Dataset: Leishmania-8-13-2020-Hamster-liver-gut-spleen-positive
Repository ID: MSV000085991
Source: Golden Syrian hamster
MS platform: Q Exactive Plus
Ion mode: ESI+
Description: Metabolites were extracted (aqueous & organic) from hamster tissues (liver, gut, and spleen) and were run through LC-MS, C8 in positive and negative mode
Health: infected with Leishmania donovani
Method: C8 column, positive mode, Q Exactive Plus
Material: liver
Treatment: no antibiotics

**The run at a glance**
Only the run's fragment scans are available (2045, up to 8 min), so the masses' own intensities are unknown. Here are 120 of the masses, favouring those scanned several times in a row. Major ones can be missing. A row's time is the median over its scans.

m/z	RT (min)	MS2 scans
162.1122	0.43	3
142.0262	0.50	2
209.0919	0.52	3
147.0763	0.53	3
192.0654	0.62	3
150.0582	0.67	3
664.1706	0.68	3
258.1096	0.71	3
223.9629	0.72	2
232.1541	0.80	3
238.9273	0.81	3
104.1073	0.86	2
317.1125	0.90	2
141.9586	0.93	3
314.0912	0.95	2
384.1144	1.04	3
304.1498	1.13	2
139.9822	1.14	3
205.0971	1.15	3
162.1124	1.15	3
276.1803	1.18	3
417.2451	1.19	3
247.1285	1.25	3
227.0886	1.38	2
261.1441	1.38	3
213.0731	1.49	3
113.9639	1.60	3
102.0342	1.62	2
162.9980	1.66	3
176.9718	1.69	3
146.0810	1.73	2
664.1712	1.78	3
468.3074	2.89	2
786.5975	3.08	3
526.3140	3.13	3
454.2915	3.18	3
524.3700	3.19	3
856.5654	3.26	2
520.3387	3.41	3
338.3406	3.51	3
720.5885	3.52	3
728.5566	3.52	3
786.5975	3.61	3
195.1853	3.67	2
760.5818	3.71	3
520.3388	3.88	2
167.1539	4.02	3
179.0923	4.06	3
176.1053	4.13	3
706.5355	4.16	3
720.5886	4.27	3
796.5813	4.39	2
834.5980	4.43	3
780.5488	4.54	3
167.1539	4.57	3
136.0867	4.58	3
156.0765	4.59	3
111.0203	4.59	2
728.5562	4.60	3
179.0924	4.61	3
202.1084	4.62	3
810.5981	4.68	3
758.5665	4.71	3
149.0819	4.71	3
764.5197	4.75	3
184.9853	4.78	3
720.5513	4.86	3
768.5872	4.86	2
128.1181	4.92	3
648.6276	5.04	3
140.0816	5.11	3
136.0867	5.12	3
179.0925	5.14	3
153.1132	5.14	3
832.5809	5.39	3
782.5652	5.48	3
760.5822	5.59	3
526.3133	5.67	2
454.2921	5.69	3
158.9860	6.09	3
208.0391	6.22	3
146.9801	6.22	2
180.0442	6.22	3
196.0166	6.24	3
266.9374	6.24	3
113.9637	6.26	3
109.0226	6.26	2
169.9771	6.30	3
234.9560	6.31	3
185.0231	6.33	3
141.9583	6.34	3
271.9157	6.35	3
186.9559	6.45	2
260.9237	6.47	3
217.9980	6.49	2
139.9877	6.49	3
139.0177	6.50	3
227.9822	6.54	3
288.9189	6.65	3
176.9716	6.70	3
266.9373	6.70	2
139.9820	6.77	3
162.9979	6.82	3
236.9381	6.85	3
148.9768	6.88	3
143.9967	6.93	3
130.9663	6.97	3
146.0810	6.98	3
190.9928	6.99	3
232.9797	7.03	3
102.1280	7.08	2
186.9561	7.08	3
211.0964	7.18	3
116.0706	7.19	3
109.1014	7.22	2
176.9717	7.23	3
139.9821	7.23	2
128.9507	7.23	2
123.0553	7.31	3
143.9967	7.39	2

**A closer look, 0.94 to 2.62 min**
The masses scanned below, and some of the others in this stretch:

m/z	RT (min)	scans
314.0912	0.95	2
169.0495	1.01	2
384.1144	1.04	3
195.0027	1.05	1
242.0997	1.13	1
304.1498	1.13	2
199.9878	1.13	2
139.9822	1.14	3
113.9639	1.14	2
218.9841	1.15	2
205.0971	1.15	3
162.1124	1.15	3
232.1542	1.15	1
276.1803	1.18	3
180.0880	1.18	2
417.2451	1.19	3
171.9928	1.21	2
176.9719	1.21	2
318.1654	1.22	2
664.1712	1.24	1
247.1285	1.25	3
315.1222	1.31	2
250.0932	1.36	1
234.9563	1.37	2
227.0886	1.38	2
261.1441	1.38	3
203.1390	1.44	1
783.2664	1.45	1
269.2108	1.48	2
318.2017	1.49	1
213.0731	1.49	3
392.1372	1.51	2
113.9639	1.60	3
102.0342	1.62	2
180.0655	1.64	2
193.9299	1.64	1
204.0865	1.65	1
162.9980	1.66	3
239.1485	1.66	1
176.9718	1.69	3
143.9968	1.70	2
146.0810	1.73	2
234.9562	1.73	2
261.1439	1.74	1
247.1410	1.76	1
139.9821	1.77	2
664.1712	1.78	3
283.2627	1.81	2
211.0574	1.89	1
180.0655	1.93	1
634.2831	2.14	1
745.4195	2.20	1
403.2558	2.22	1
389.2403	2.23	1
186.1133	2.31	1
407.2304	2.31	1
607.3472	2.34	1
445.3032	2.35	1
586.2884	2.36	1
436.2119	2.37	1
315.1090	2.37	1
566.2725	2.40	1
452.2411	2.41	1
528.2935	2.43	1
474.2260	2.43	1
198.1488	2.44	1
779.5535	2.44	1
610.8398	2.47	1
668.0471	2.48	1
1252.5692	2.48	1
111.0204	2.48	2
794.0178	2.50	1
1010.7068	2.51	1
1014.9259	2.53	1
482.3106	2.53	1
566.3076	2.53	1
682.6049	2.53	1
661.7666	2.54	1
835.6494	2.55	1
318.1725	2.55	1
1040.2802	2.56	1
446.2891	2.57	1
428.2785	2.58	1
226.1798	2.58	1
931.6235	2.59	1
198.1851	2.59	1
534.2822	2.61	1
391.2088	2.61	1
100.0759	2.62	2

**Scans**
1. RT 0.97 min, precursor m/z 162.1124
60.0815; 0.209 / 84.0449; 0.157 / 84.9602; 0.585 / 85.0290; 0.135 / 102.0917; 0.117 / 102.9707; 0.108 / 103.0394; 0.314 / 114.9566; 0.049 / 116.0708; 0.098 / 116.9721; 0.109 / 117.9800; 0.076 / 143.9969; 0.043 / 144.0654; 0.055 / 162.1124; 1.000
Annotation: The ion is C7H16NO3+. Class: Organonitrogen compounds.
Peaks:
m/z 60.0815 C3H10N+
m/z 84.0449 C4H6NO+
m/z 85.0290 C4H5O2+
m/z 102.0917 C5H12NO+ (C2H4O2 lost)
m/z 103.0394 C4H7O3+ (C3H9N lost)
m/z 116.0708 C5H10NO2+ (C2H6O lost)
m/z 162.1124 C7H16NO3+ precursor

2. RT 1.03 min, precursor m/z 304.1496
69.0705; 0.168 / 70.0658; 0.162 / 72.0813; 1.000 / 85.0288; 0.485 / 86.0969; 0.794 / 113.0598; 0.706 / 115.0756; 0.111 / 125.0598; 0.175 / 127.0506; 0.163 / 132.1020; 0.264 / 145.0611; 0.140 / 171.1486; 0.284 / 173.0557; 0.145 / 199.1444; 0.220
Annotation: Ion formula probably C12H22N3O6+.
Chance of each structure for C12H21N3O6 [M+H]+:
Asp-Gly-Ile, CCC(C)C(NC(=O)CNC(=O)C(N)CC(=O)O)C(=O)O (23%)
Gly-Asp-Ile, CCC(C)C(NC(=O)C(CC(=O)O)NC(=O)CN)C(=O)O (7%)
none of these (70%)
Peaks:
m/z 69.0705 C5H9+
m/z 70.0658 C4H8N+
m/z 72.0813 C4H10N+
m/z 85.0288 C4H5O2+
m/z 86.0969 C5H12N+
m/z 113.0598 C6H9O2+
m/z 115.0756 C6H11O2+
m/z 125.0598 C7H9O2+
m/z 127.0506 C5H7N2O2+
m/z 132.1020 C6H14NO2+
m/z 145.0611 C5H9N2O3+
m/z 173.0557 C6H9N2O4+
m/z 199.1444 C10H19N2O2+

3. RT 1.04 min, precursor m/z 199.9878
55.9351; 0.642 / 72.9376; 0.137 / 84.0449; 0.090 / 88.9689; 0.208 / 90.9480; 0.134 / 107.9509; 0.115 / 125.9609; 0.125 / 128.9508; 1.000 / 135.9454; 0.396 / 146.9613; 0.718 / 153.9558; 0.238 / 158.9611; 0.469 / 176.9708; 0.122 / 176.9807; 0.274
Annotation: Reads as inorganic or metal-containing ion.

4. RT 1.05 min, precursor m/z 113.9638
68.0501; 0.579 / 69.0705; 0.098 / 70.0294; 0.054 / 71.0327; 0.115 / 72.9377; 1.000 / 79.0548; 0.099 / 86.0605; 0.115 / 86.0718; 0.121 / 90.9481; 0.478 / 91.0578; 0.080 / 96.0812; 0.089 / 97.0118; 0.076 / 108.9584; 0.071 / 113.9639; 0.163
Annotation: Likely iron adduct ion: FeC2H4NO+.

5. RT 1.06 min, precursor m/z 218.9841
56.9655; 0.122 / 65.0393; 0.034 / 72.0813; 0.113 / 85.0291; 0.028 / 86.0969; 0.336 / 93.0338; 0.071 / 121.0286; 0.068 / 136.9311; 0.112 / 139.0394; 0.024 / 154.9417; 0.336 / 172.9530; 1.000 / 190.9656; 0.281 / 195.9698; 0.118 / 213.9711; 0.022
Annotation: Reads as inorganic or metal-containing ion.

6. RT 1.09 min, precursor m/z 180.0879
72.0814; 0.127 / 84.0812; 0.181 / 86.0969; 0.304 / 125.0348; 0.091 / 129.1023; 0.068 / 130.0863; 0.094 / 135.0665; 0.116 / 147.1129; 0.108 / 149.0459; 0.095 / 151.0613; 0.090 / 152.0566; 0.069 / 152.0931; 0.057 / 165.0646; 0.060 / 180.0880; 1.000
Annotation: Ion C7H10N5O+, likely [M+H]+ of C7H9N5O; structure open. This scan alone may not settle the call.
Peaks:
m/z 84.0812 C5H10N+ (C2N4O lost)
m/z 135.0665 C6H7N4+ (CH3NO lost)
m/z 149.0459 C6H5N4O+ (CH5N lost)
m/z 151.0613 C6H7N4O+ (CH3N lost)
m/z 152.0566 C5H6N5O+ (C2H4 lost)
m/z 152.0931 C6H10N5+ (CO lost)
m/z 165.0646 C6H7N5O+•
m/z 180.0880 C7H10N5O+ precursor

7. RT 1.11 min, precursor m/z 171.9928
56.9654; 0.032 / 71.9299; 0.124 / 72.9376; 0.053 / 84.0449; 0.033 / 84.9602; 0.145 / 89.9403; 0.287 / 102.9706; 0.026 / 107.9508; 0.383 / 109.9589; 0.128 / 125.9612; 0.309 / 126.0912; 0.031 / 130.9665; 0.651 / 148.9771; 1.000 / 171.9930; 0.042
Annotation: Reads as inorganic or metal-containing ion.

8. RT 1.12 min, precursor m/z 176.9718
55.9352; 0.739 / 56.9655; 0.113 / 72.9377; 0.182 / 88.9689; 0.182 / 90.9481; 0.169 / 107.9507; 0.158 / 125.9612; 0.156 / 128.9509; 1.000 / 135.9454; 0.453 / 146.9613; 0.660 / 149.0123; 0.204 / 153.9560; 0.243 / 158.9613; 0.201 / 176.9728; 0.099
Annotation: Reads as inorganic or metal-containing ion.

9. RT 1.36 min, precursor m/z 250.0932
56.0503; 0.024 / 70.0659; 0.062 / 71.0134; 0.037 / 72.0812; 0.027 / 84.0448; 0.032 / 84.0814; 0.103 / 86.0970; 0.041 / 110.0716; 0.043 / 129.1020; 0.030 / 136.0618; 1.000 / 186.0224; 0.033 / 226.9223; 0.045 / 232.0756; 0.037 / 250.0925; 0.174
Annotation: Ion formula probably C10H12N5O3+. This ion alone may not settle the call.
Peaks:
m/z 70.0659 C4H8N+
m/z 110.0716 C5H8N3+
m/z 136.0618 C5H6N5+
m/z 250.0925 C10H12N5O3+ precursor

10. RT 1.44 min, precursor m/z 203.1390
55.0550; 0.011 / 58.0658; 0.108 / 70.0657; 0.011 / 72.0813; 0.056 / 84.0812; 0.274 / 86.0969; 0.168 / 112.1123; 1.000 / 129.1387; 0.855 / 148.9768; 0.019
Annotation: The ion is C9H19N2O3+.
Peaks:
m/z 58.0658 C3H8N+
m/z 72.0813 C4H10N+
m/z 84.0812 C5H10N+
m/z 86.0969 C5H12N+
m/z 112.1123 C7H14N+ (C2H5NO3 lost)
m/z 129.1387 C7H17N2+ (C2H2O3 lost)

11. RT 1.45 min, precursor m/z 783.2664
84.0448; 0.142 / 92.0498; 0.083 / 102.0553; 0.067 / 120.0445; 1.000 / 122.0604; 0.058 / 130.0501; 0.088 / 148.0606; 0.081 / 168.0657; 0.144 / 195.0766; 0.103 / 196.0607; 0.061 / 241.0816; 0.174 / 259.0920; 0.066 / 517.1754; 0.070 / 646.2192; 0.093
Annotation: Ion C32H43N6O17+, likely [M+H]+ of C32H42N6O17; structure open.
Chance of each structure for C32H42N6O17 [M+H]+:
Nc1ccc(C(=O)NC(CCC(=O)NC(CCC(=O)NC(CCC(=O)NC(CCC(=O)NC(CCC(=O)O)C(=O)O)C(=O)O)C(=O)O)C(=O)O)C(=O)O)cc1 (in silico) (21%)
none of these (79%)
Peaks:
m/z 84.0448 C4H6NO+
m/z 92.0498 C6H6N+
m/z 102.0553 C4H8NO2+
m/z 120.0445 C7H6NO+
m/z 122.0604 C7H8NO+
m/z 130.0501 C5H8NO3+
m/z 148.0606 C5H10NO4+
m/z 168.0657 C8H10NO3+
m/z 195.0766 C9H11N2O3+
m/z 196.0607 C9H10NO4+
m/z 646.2192 C25H36N5O15+

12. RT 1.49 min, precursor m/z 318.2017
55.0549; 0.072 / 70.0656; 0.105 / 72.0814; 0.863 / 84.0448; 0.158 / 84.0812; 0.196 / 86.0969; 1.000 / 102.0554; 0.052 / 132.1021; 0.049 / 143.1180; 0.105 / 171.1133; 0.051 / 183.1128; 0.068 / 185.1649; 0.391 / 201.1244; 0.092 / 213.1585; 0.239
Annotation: Ion C14H28N3O5+, likely [M+H]+ of C14H27N3O5; structure open. Class: Polypeptides.
Chance of each structure for C14H27N3O5 [M+H]+:
Val-Ile-Ser, CCC(C)C(NC(=O)C(N)C(C)C)C(=O)NC(CO)C(=O)O (13%)
Val-Leu-Ser, CC(C)CC(NC(=O)C(N)C(C)C)C(=O)NC(CO)C(=O)O (6%)
Ile-Val-Ser, CCC(C)C(N)C(=O)NC(C(=O)NC(CO)C(=O)O)C(C)C (6%)
Leu-Val-Ser, CC(C)CC(N)C(=O)NC(C(=O)NC(CO)C(=O)O)C(C)C (3%)
none of these (72%)
Peaks:
m/z 55.0549 C4H7+
m/z 70.0656 C4H8N+
m/z 72.0814 C4H10N+
m/z 84.0448 C4H6NO+
m/z 84.0812 C5H10N+
m/z 86.0969 C5H12N+
m/z 102.0554 C4H8NO2+
m/z 132.1021 C6H14NO2+
m/z 143.1180 C7H15N2O+
m/z 171.1133 C8H15N2O2+
m/z 183.1128 C9H15N2O2+
m/z 185.1649 C10H21N2O+
m/z 201.1244 C9H17N2O3+

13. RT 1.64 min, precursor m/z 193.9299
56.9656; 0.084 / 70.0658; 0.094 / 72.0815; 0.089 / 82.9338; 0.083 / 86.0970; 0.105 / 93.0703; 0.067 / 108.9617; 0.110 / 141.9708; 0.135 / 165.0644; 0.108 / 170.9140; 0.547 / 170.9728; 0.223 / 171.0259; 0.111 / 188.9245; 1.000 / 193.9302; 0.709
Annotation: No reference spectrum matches. Formula: undetermined.

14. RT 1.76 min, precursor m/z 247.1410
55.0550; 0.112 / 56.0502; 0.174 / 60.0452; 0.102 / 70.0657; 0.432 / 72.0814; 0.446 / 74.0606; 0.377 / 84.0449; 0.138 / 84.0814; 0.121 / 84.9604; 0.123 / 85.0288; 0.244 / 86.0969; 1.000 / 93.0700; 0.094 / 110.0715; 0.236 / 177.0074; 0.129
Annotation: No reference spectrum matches. Formula: undetermined. Low-mass fragments fit 110.0715 C5H8N3+, 93.0700 C7H9+, 86.0969 C5H12N+, 85.0288 C4H5O2+, 84.0814 C5H10N+, 84.0449 C4H6NO+, 74.0606 C3H8NO+, 72.0814 C4H10N+, 70.0657 C4H8N+, 60.0452 C2H6NO+, 56.0502 C3H6N+, 55.0550 C4H7+. Often a marker: 110.0715 (histidine immonium), 86.0969 (leucine or isoleucine immonium), 70.0657 (proline immonium); isomers are possible.

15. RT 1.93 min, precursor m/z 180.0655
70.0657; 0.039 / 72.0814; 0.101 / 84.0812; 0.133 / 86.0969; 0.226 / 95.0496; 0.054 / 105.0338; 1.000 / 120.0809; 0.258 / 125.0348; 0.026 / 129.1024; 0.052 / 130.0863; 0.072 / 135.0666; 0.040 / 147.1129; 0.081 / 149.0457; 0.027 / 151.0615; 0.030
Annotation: Ion C9H10NO3+, likely [M+H]+ of C9H9NO3; structure open. Class: Benzene and substituted derivatives.
Chance of each structure for C9H9NO3 [M+H]+:
Hippuric acid, O=C(O)CNC(=O)c1ccccc1 (42%)
none of these (58%)
Peaks:
m/z 95.0496 C6H7O+ (C3H3NO2 lost)
m/z 105.0338 C7H5O+ (C2H5NO2 lost)

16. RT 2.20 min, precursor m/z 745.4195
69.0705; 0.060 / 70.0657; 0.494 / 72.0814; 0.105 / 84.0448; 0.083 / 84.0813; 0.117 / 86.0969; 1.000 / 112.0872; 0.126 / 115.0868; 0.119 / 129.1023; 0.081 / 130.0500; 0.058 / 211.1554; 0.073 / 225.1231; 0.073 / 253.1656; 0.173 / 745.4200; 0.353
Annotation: Ion formula probably C31H57N10O11+.
Peaks:
m/z 69.0705 C5H9+
m/z 70.0657 C4H8N+
m/z 72.0814 C4H10N+
m/z 84.0448 C4H6NO+
m/z 84.0813 C5H10N+
m/z 86.0969 C5H12N+
m/z 112.0872 C5H10N3+
m/z 115.0868 C5H11N2O+
m/z 129.1023 C6H13N2O+
m/z 130.0500 C5H8NO3+
m/z 211.1554 C10H19N4O+
m/z 225.1231 C11H17N2O3+
m/z 745.4200 C31H57N10O11+ precursor

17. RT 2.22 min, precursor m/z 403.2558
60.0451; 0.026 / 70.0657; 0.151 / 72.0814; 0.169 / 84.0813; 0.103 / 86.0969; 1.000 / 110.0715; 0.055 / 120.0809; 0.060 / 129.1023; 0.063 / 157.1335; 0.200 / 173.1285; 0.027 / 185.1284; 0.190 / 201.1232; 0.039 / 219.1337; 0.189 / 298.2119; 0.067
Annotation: Ion C18H35N4O6+, likely [M+H]+ of C18H34N4O6; structure open.
Peaks:
m/z 70.0657 C4H8N+
m/z 72.0814 C4H10N+
m/z 84.0813 C5H10N+
m/z 86.0969 C5H12N+
m/z 110.0715 C5H8N3+
m/z 120.0809 C8H10N+
m/z 129.1023 C6H13N2O+
m/z 157.1335 C8H17N2O+
m/z 185.1284 C9H17N2O2+
m/z 219.1337 C9H19N2O4+
m/z 298.2119 C15H28N3O3+

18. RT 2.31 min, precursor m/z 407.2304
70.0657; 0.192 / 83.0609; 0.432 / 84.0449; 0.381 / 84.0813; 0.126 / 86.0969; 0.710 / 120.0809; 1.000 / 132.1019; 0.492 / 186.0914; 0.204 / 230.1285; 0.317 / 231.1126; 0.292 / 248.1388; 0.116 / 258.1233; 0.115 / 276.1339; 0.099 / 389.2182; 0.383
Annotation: [M+H]+ of C20H30N4O5; a weak lead is Gln-Leu-Phe, CC(C)CC(NC(=O)C(N)CCC(N)=O)C(=O)NC(Cc1ccccc1)C(=O)O or something close to it. Class: Polypeptides.
Chance of each structure for C20H30N4O5 [M+H]+:
Gln-Leu-Phe, CC(C)CC(NC(=O)C(N)CCC(N)=O)C(=O)NC(Cc1ccccc1)C(=O)O (21%)
Gln-Ile-Phe, CCC(C)C(NC(=O)C(N)CCC(N)=O)C(=O)NC(Cc1ccccc1)C(=O)O (7%)
none of these (72%)
Peaks:
m/z 70.0657 C4H8N+
m/z 83.0609 C4H7N2+
m/z 84.0449 C4H6NO+
m/z 84.0813 C5H10N+
m/z 86.0969 C5H12N+
m/z 120.0809 C8H10N+
m/z 132.1019 C6H14NO2+
m/z 186.0914 C12H12NO+
m/z 230.1285 C13H16N3O+
m/z 231.1126 C13H15N2O2+
m/z 248.1388 C13H18N3O2+
m/z 258.1233 C14H16N3O2+
m/z 276.1339 C14H18N3O3+
m/z 389.2182 C20H29N4O4+ (H2O lost)

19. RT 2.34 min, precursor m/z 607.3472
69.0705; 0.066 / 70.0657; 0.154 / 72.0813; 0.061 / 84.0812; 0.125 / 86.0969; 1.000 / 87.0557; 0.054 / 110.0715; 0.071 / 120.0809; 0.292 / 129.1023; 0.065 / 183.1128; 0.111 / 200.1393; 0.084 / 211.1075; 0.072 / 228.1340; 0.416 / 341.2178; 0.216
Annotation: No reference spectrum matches. Tentative formulas, best first: C34H47N4O6+, score 0.12. Low-mass fragments fit 120.0809 C8H10N+, 110.0715 C5H8N3+, 87.0557 C3H7N2O+, 86.0969 C5H12N+, 84.0812 C5H10N+, 72.0813 C4H10N+, 70.0657 C4H8N+, 69.0705 C5H9+. Often a marker: 120.0809 (phenylalanine immonium), 70.0657 (proline immonium); isomers are possible.

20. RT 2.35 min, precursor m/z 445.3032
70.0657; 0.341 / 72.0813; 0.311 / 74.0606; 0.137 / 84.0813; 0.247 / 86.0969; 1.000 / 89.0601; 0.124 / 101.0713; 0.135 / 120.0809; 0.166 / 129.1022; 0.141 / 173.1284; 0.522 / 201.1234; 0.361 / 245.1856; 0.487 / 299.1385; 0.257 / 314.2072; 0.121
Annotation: Ion C21H41N4O6+, likely [M+H]+ of C21H40N4O6; structure open.
Peaks:
m/z 70.0657 C4H8N+
m/z 72.0813 C4H10N+
m/z 74.0606 C3H8NO+
m/z 84.0813 C5H10N+
m/z 86.0969 C5H12N+
m/z 101.0713 C4H9N2O+
m/z 120.0809 C8H10N+
m/z 129.1022 C6H13N2O+
m/z 173.1284 C8H17N2O2+
m/z 201.1234 C9H17N2O3+
m/z 245.1856 C12H25N2O3+
m/z 299.1385 C14H21NO6+•
m/z 314.2072 C15H28N3O4+

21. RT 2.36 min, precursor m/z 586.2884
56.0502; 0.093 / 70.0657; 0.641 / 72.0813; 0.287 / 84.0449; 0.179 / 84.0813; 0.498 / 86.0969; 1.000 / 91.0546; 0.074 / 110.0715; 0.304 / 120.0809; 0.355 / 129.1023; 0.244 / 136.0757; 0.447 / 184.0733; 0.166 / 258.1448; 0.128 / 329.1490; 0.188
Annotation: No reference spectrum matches. Formula: undetermined. Low-mass fragments fit 120.0809 C8H10N+, 110.0715 C5H8N3+, 91.0546 C7H7+, 86.0969 C5H12N+, 84.0813 C5H10N+, 84.0449 C4H6NO+, 72.0813 C4H10N+, 70.0657 C4H8N+, 56.0502 C3H6N+. Often a marker: 120.0809 (phenylalanine immonium), 110.0715 (histidine immonium), 84.0813 (lysine or pipecolate immonium); isomers are possible.

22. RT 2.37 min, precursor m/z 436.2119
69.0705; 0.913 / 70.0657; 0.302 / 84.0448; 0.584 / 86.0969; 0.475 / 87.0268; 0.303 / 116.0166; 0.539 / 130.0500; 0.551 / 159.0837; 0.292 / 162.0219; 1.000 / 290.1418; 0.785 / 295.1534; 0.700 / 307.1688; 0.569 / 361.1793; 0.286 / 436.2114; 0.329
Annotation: Ion C18H34N3O7S+, likely [M+H]+ of C18H33N3O7S; structure open. Class: Carboxylic acids and derivatives.
Peaks:
m/z 69.0705 C5H9+
m/z 70.0657 C4H8N+
m/z 84.0448 C4H6NO+
m/z 86.0969 C5H12N+
m/z 87.0268 C4H7S+
m/z 116.0166 C4H6NOS+
m/z 130.0500 C5H8NO3+
m/z 159.0837 C8H15OS+
m/z 162.0219 C5H8NO3S+
m/z 290.1418 C13H24NO4S+
m/z 295.1534 C16H23O5+
m/z 307.1688 C13H27N2O4S+
m/z 361.1793 C16H29N2O5S+ (C2H5NO2 lost)
m/z 436.2114 C18H34N3O7S+ precursor

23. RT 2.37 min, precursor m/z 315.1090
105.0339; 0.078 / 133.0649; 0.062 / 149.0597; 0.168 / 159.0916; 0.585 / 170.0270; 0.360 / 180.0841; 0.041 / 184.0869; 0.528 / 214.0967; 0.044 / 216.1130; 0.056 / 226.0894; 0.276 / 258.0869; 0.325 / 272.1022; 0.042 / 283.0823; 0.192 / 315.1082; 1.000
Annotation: Ion C15H15N4O4+, likely [M+H]+ of C15H14N4O4; structure open. This scan alone may not settle the call.
Peaks:
m/z 105.0339 C7H5O+
m/z 133.0649 C9H9O+
m/z 149.0597 C9H9O2+
m/z 159.0916 C10H11N2+
m/z 184.0869 C11H10N3+
m/z 216.1130 C12H14N3O+ (C3HNO3 lost)
m/z 258.0869 C13H12N3O3+ (C2H3NO lost)
m/z 283.0823 C14H11N4O3+ (CH4O lost)
m/z 315.1082 C15H15N4O4+ precursor

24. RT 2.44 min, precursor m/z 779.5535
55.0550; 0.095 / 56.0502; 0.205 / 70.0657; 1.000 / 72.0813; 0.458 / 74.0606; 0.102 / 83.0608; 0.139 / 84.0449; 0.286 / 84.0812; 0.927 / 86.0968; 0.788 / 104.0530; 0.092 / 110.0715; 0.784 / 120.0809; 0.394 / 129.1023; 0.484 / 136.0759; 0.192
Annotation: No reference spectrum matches. Formula: undetermined. Low-mass fragments fit 120.0809 C8H10N+, 110.0715 C5H8N3+, 86.0968 C5H12N+, 84.0812 C5H10N+, 84.0449 C4H6NO+, 83.0608 C4H7N2+, 74.0606 C3H8NO+, 72.0813 C4H10N+, 70.0657 C4H8N+, 56.0502 C3H6N+, 55.0550 C4H7+. Often a marker: 120.0809 (phenylalanine immonium), 110.0715 (histidine immonium), 86.0968 (leucine or isoleucine immonium); isomers are possible.

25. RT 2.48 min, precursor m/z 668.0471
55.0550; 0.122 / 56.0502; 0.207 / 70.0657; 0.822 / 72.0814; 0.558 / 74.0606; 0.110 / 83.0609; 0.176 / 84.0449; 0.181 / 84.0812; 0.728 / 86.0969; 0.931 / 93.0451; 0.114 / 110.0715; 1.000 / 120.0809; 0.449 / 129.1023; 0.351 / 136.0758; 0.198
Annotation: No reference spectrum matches. Formula: undetermined. Low-mass fragments fit 120.0809 C8H10N+, 110.0715 C5H8N3+, 93.0451 C5H5N2+, 86.0969 C5H12N+, 84.0812 C5H10N+, 84.0449 C4H6NO+, 83.0609 C4H7N2+, 74.0606 C3H8NO+, 72.0814 C4H10N+, 70.0657 C4H8N+, 56.0502 C3H6N+, 55.0550 C4H7+. Often a marker: 120.0809 (phenylalanine immonium), 110.0715 (histidine immonium), 84.0812 (lysine or pipecolate immonium); isomers are possible.

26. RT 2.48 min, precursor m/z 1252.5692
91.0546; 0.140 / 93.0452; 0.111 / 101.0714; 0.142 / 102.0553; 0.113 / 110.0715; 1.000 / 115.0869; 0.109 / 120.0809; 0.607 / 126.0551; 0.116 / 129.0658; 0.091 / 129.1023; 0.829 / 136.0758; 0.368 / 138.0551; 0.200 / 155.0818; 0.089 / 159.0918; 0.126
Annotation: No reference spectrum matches. Formula: undetermined. Low-mass fragments fit 159.0918 C10H11N2+, 129.0658 C5H9N2O2+, 120.0809 C8H10N+, 115.0869 C5H11N2O+, 110.0715 C5H8N3+, 102.0553 C4H8NO2+, 101.0714 C4H9N2O+, 93.0452 C5H5N2+, 91.0546 C7H7+. Often a marker: 120.0809 (phenylalanine immonium), 110.0715 (histidine immonium); isomers are possible.

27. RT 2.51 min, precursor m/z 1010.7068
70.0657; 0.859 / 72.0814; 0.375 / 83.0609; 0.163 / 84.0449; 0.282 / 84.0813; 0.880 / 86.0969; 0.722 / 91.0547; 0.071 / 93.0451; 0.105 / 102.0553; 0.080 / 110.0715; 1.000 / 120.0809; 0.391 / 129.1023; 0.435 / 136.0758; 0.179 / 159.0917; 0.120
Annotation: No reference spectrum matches. Formula: undetermined. Low-mass fragments fit 159.0917 C10H11N2+, 120.0809 C8H10N+, 110.0715 C5H8N3+, 102.0553 C4H8NO2+, 93.0451 C5H5N2+, 91.0547 C7H7+, 86.0969 C5H12N+, 84.0813 C5H10N+, 84.0449 C4H6NO+, 83.0609 C4H7N2+, 72.0814 C4H10N+, 70.0657 C4H8N+. Often a marker: 120.0809 (phenylalanine immonium), 110.0715 (histidine immonium), 86.0969 (leucine or isoleucine immonium); isomers are possible.

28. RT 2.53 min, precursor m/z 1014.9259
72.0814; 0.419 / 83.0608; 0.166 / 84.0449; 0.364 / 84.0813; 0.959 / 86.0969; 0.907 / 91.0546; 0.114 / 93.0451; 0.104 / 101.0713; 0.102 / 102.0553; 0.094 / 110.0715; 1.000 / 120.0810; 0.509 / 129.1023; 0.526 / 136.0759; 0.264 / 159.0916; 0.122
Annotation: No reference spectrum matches. Formula: undetermined. Low-mass fragments fit 159.0916 C10H11N2+, 120.0810 C8H10N+, 110.0715 C5H8N3+, 102.0553 C4H8NO2+, 101.0713 C4H9N2O+, 93.0451 C5H5N2+, 91.0546 C7H7+, 86.0969 C5H12N+, 84.0813 C5H10N+, 84.0449 C4H6NO+, 83.0608 C4H7N2+, 72.0814 C4H10N+. Often a marker: 120.0810 (phenylalanine immonium), 110.0715 (histidine immonium), 86.0969 (leucine or isoleucine immonium); isomers are possible.

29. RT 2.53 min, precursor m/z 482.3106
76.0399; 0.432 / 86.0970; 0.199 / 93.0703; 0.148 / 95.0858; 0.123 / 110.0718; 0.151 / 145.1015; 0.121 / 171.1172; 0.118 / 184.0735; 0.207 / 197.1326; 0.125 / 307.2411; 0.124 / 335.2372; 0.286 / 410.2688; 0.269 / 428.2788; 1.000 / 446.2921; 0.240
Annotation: Ion C26H44NO7+, likely [M+H]+ of C26H43NO7; structure open. Class: Steroids and steroid derivatives.
Peaks:
m/z 76.0399 C2H6NO2+
m/z 86.0970 C5H12N+
m/z 93.0703 C7H9+
m/z 95.0858 C7H11+
m/z 145.1015 C11H13+
m/z 171.1172 C13H15+
m/z 197.1326 C15H17+
m/z 335.2372 C24H31O+
m/z 410.2688 C26H36NO3+
m/z 446.2921 C26H40NO5+ (2 H2O lost)

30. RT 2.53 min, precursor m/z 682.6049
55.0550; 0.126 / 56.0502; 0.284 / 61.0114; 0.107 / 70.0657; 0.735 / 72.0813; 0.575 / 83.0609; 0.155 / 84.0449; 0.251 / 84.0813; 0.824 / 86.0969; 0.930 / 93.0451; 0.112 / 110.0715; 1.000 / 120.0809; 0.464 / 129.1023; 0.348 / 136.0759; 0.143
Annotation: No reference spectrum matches. Formula: undetermined. Low-mass fragments fit 120.0809 C8H10N+, 110.0715 C5H8N3+, 93.0451 C5H5N2+, 86.0969 C5H12N+, 84.0813 C5H10N+, 84.0449 C4H6NO+, 83.0609 C4H7N2+, 72.0813 C4H10N+, 70.0657 C4H8N+, 56.0502 C3H6N+, 55.0550 C4H7+. Often a marker: 120.0809 (phenylalanine immonium), 110.0715 (histidine immonium), 84.0813 (lysine or pipecolate immonium); isomers are possible.

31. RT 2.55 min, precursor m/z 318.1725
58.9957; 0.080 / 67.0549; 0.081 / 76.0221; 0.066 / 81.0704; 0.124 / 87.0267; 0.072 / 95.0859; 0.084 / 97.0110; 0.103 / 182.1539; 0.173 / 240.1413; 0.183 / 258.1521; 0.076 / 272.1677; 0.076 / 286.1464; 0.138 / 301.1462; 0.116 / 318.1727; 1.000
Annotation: Ion C15H28NO4S+, likely [M+H]+ of C15H27NO4S; structure open. Class: Carboxylic acids and derivatives.
Chance of each structure for C15H27NO4S [M+H]+:
COC(=O)CCCCCCCCCC1NC(C(=O)O)CS1 (in silico) (19%)
O=C(O)CCCCCCCCCCC1NC(C(=O)O)CS1 (in silico) (3%)
none of these (78%)
Peaks:
m/z 58.9957 C2H3S+
m/z 67.0549 C5H7+
m/z 76.0221 C2H6NS+
m/z 81.0704 C6H9+
m/z 87.0267 C4H7S+
m/z 95.0859 C7H11+
m/z 97.0110 C5H5S+
m/z 182.1539 C11H20NO+
m/z 240.1413 C13H22NOS+ (C2H6O3 lost)
m/z 258.1521 C13H24NO2S+ (C2H4O2 lost)
m/z 272.1677 C14H26NO2S+ (CH2O2 lost)
m/z 286.1464 C14H24NO3S+ (CH4O lost)
m/z 301.1462 C15H25O4S+ (NH3 lost)
m/z 318.1727 C15H28NO4S+ precursor

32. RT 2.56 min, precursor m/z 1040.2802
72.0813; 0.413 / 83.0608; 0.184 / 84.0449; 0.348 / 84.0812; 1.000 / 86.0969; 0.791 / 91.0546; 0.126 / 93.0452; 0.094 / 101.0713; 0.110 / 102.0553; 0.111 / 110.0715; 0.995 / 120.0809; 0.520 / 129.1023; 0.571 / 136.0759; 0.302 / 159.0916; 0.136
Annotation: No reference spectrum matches. Formula: undetermined. Low-mass fragments fit 159.0916 C10H11N2+, 120.0809 C8H10N+, 110.0715 C5H8N3+, 102.0553 C4H8NO2+, 101.0713 C4H9N2O+, 93.0452 C5H5N2+, 91.0546 C7H7+, 86.0969 C5H12N+, 84.0812 C5H10N+, 84.0449 C4H6NO+, 83.0608 C4H7N2+, 72.0813 C4H10N+. Often a marker: 120.0809 (phenylalanine immonium), 110.0715 (histidine immonium), 86.0969 (leucine or isoleucine immonium); isomers are possible.

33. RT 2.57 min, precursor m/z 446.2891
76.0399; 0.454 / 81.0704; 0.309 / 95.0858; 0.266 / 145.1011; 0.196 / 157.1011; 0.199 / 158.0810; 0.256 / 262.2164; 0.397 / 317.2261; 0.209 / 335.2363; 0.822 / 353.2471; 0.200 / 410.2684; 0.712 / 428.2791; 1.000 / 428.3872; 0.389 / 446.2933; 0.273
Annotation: Appears at about the same time as scan 29, and together they fit one molecule, C26H43NO7, as [M+H]+ there and [M+H-2H2O]+ here. The ion is then C26H40NO5+.
Peaks:
m/z 76.0399 C2H6NO2+
m/z 81.0704 C6H9+
m/z 95.0858 C7H11+
m/z 145.1011 C11H13+
m/z 157.1011 C12H13+
m/z 158.0810 C7H12NO3+
m/z 317.2261 C24H29+
m/z 335.2363 C24H31O+
m/z 410.2684 C26H36NO3+ (2 H2O lost)
m/z 428.2791 C26H38NO4+ (H2O lost)
m/z 446.2933 C26H40NO5+ precursor

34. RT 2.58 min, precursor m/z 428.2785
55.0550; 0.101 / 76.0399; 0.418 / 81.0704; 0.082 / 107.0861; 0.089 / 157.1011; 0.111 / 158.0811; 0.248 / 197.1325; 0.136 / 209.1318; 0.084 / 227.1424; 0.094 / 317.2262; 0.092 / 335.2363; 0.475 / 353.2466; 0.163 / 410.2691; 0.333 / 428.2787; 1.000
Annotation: The ion is C26H38NO4+. Class: Steroids and steroid derivatives. Possibly formed in the source.
Peaks:
m/z 55.0550 C4H7+
m/z 76.0399 C2H6NO2+
m/z 81.0704 C6H9+
m/z 107.0861 C8H11+
m/z 157.1011 C12H13+
m/z 158.0811 C7H12NO3+
m/z 197.1325 C15H17+
m/z 317.2262 C24H29+
m/z 335.2363 C24H31O+ (C2H7NO3 lost)
m/z 410.2691 C26H36NO3+ (H2O lost)
m/z 428.2787 C26H38NO4+ precursor

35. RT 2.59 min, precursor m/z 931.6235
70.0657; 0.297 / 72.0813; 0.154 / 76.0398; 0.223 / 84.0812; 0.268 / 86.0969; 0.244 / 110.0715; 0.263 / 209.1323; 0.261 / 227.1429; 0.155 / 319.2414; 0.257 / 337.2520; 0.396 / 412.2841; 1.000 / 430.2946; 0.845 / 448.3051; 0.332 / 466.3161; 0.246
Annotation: The ion is C52H87N2O12+. Class: Steroids and steroid derivatives.
Peaks:
m/z 70.0657 C4H8N+
m/z 72.0813 C4H10N+
m/z 76.0398 C2H6NO2+
m/z 84.0812 C5H10N+
m/z 86.0969 C5H12N+
m/z 209.1323 C16H17+
m/z 227.1429 C16H19O+
m/z 319.2414 C24H31+
m/z 337.2520 C24H33O+
m/z 412.2841 C26H38NO3+
m/z 430.2946 C26H40NO4+
m/z 448.3051 C26H42NO5+
m/z 466.3161 C26H44NO6+

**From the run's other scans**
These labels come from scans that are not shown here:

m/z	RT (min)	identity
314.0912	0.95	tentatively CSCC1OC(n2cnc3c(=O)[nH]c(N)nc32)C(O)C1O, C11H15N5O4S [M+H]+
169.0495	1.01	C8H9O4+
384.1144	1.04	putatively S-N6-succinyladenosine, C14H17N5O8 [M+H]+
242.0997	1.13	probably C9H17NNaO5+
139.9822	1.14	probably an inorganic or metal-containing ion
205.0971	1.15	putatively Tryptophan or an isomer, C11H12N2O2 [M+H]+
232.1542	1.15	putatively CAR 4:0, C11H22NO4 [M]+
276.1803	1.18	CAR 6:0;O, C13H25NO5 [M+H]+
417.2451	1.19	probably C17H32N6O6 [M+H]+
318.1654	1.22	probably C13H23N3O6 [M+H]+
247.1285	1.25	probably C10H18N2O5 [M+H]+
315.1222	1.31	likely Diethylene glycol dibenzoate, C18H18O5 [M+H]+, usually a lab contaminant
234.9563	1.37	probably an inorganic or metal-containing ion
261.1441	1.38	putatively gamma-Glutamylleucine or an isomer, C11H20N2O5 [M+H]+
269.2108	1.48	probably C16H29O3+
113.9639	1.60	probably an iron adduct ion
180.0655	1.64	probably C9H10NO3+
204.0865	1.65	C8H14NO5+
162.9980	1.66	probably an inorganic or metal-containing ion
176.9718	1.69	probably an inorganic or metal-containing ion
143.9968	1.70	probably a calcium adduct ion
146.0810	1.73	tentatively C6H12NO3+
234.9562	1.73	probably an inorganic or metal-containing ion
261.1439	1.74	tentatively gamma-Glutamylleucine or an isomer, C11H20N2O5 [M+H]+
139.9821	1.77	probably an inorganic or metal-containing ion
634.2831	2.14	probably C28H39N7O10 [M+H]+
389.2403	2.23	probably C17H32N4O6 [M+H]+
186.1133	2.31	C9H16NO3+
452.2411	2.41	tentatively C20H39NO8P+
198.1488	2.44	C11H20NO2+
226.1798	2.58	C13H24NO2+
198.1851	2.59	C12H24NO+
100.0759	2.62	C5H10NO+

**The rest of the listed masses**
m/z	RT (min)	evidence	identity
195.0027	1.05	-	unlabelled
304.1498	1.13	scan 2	tentatively C12H22N3O6+
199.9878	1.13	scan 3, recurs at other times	probably an inorganic or metal-containing ion (perhaps background, or a peak's tail)
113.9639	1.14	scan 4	probably an iron adduct ion
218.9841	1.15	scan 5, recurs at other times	probably an inorganic or metal-containing ion (perhaps background, or a peak's tail)
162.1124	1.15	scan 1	C7H16NO3+
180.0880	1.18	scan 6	probably C7H9N5O [M+H]+
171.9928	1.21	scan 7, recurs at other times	probably an inorganic or metal-containing ion (perhaps background, or a peak's tail)
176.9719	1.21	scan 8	probably an inorganic or metal-containing ion
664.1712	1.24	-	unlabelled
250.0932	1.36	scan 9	tentatively C10H12N5O3+
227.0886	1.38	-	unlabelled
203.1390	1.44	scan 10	C9H19N2O3+
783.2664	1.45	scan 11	probably C32H42N6O17 [M+H]+
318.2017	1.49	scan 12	probably C14H27N3O5 [M+H]+
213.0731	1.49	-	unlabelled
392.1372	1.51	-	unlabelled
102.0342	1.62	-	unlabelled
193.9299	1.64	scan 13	unlabelled
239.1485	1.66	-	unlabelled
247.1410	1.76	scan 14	unlabelled
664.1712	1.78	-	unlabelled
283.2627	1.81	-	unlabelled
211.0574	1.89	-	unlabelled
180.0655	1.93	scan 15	probably C9H9NO3 [M+H]+
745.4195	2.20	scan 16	tentatively C31H57N10O11+
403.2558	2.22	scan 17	probably C18H34N4O6 [M+H]+
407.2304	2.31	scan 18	tentatively Gln-Leu-Phe or an isomer, C20H30N4O5 [M+H]+
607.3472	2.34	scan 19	unlabelled
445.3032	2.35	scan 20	probably C21H40N4O6 [M+H]+
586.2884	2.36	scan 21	unlabelled
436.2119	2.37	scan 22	probably C18H33N3O7S [M+H]+
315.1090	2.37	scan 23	probably C15H14N4O4 [M+H]+
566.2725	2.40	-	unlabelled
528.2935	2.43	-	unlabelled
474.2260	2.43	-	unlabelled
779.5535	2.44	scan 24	unlabelled
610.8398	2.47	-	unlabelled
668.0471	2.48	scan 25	unlabelled
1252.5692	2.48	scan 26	unlabelled
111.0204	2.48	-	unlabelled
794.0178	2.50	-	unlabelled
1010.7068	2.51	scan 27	unlabelled
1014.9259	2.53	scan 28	unlabelled
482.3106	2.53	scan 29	probably C26H43NO7 [M+H]+
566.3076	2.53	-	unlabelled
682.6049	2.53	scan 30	unlabelled
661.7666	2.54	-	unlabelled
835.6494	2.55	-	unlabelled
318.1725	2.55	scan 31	probably C15H27NO4S [M+H]+
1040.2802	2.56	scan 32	unlabelled
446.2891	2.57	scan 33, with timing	probably [M+H-2H2O]+ of the molecule that gives 482.3106 (C26H43NO7)
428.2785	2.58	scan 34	C26H38NO4+
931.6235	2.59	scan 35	C52H87N2O12+
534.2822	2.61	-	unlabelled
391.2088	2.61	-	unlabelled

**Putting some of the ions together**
- At 2.53 min, 2 masses probably come from one molecule, C26H43NO7: 482.3106 [M+H]+ and 446.2891 [M+H-2H2O]+.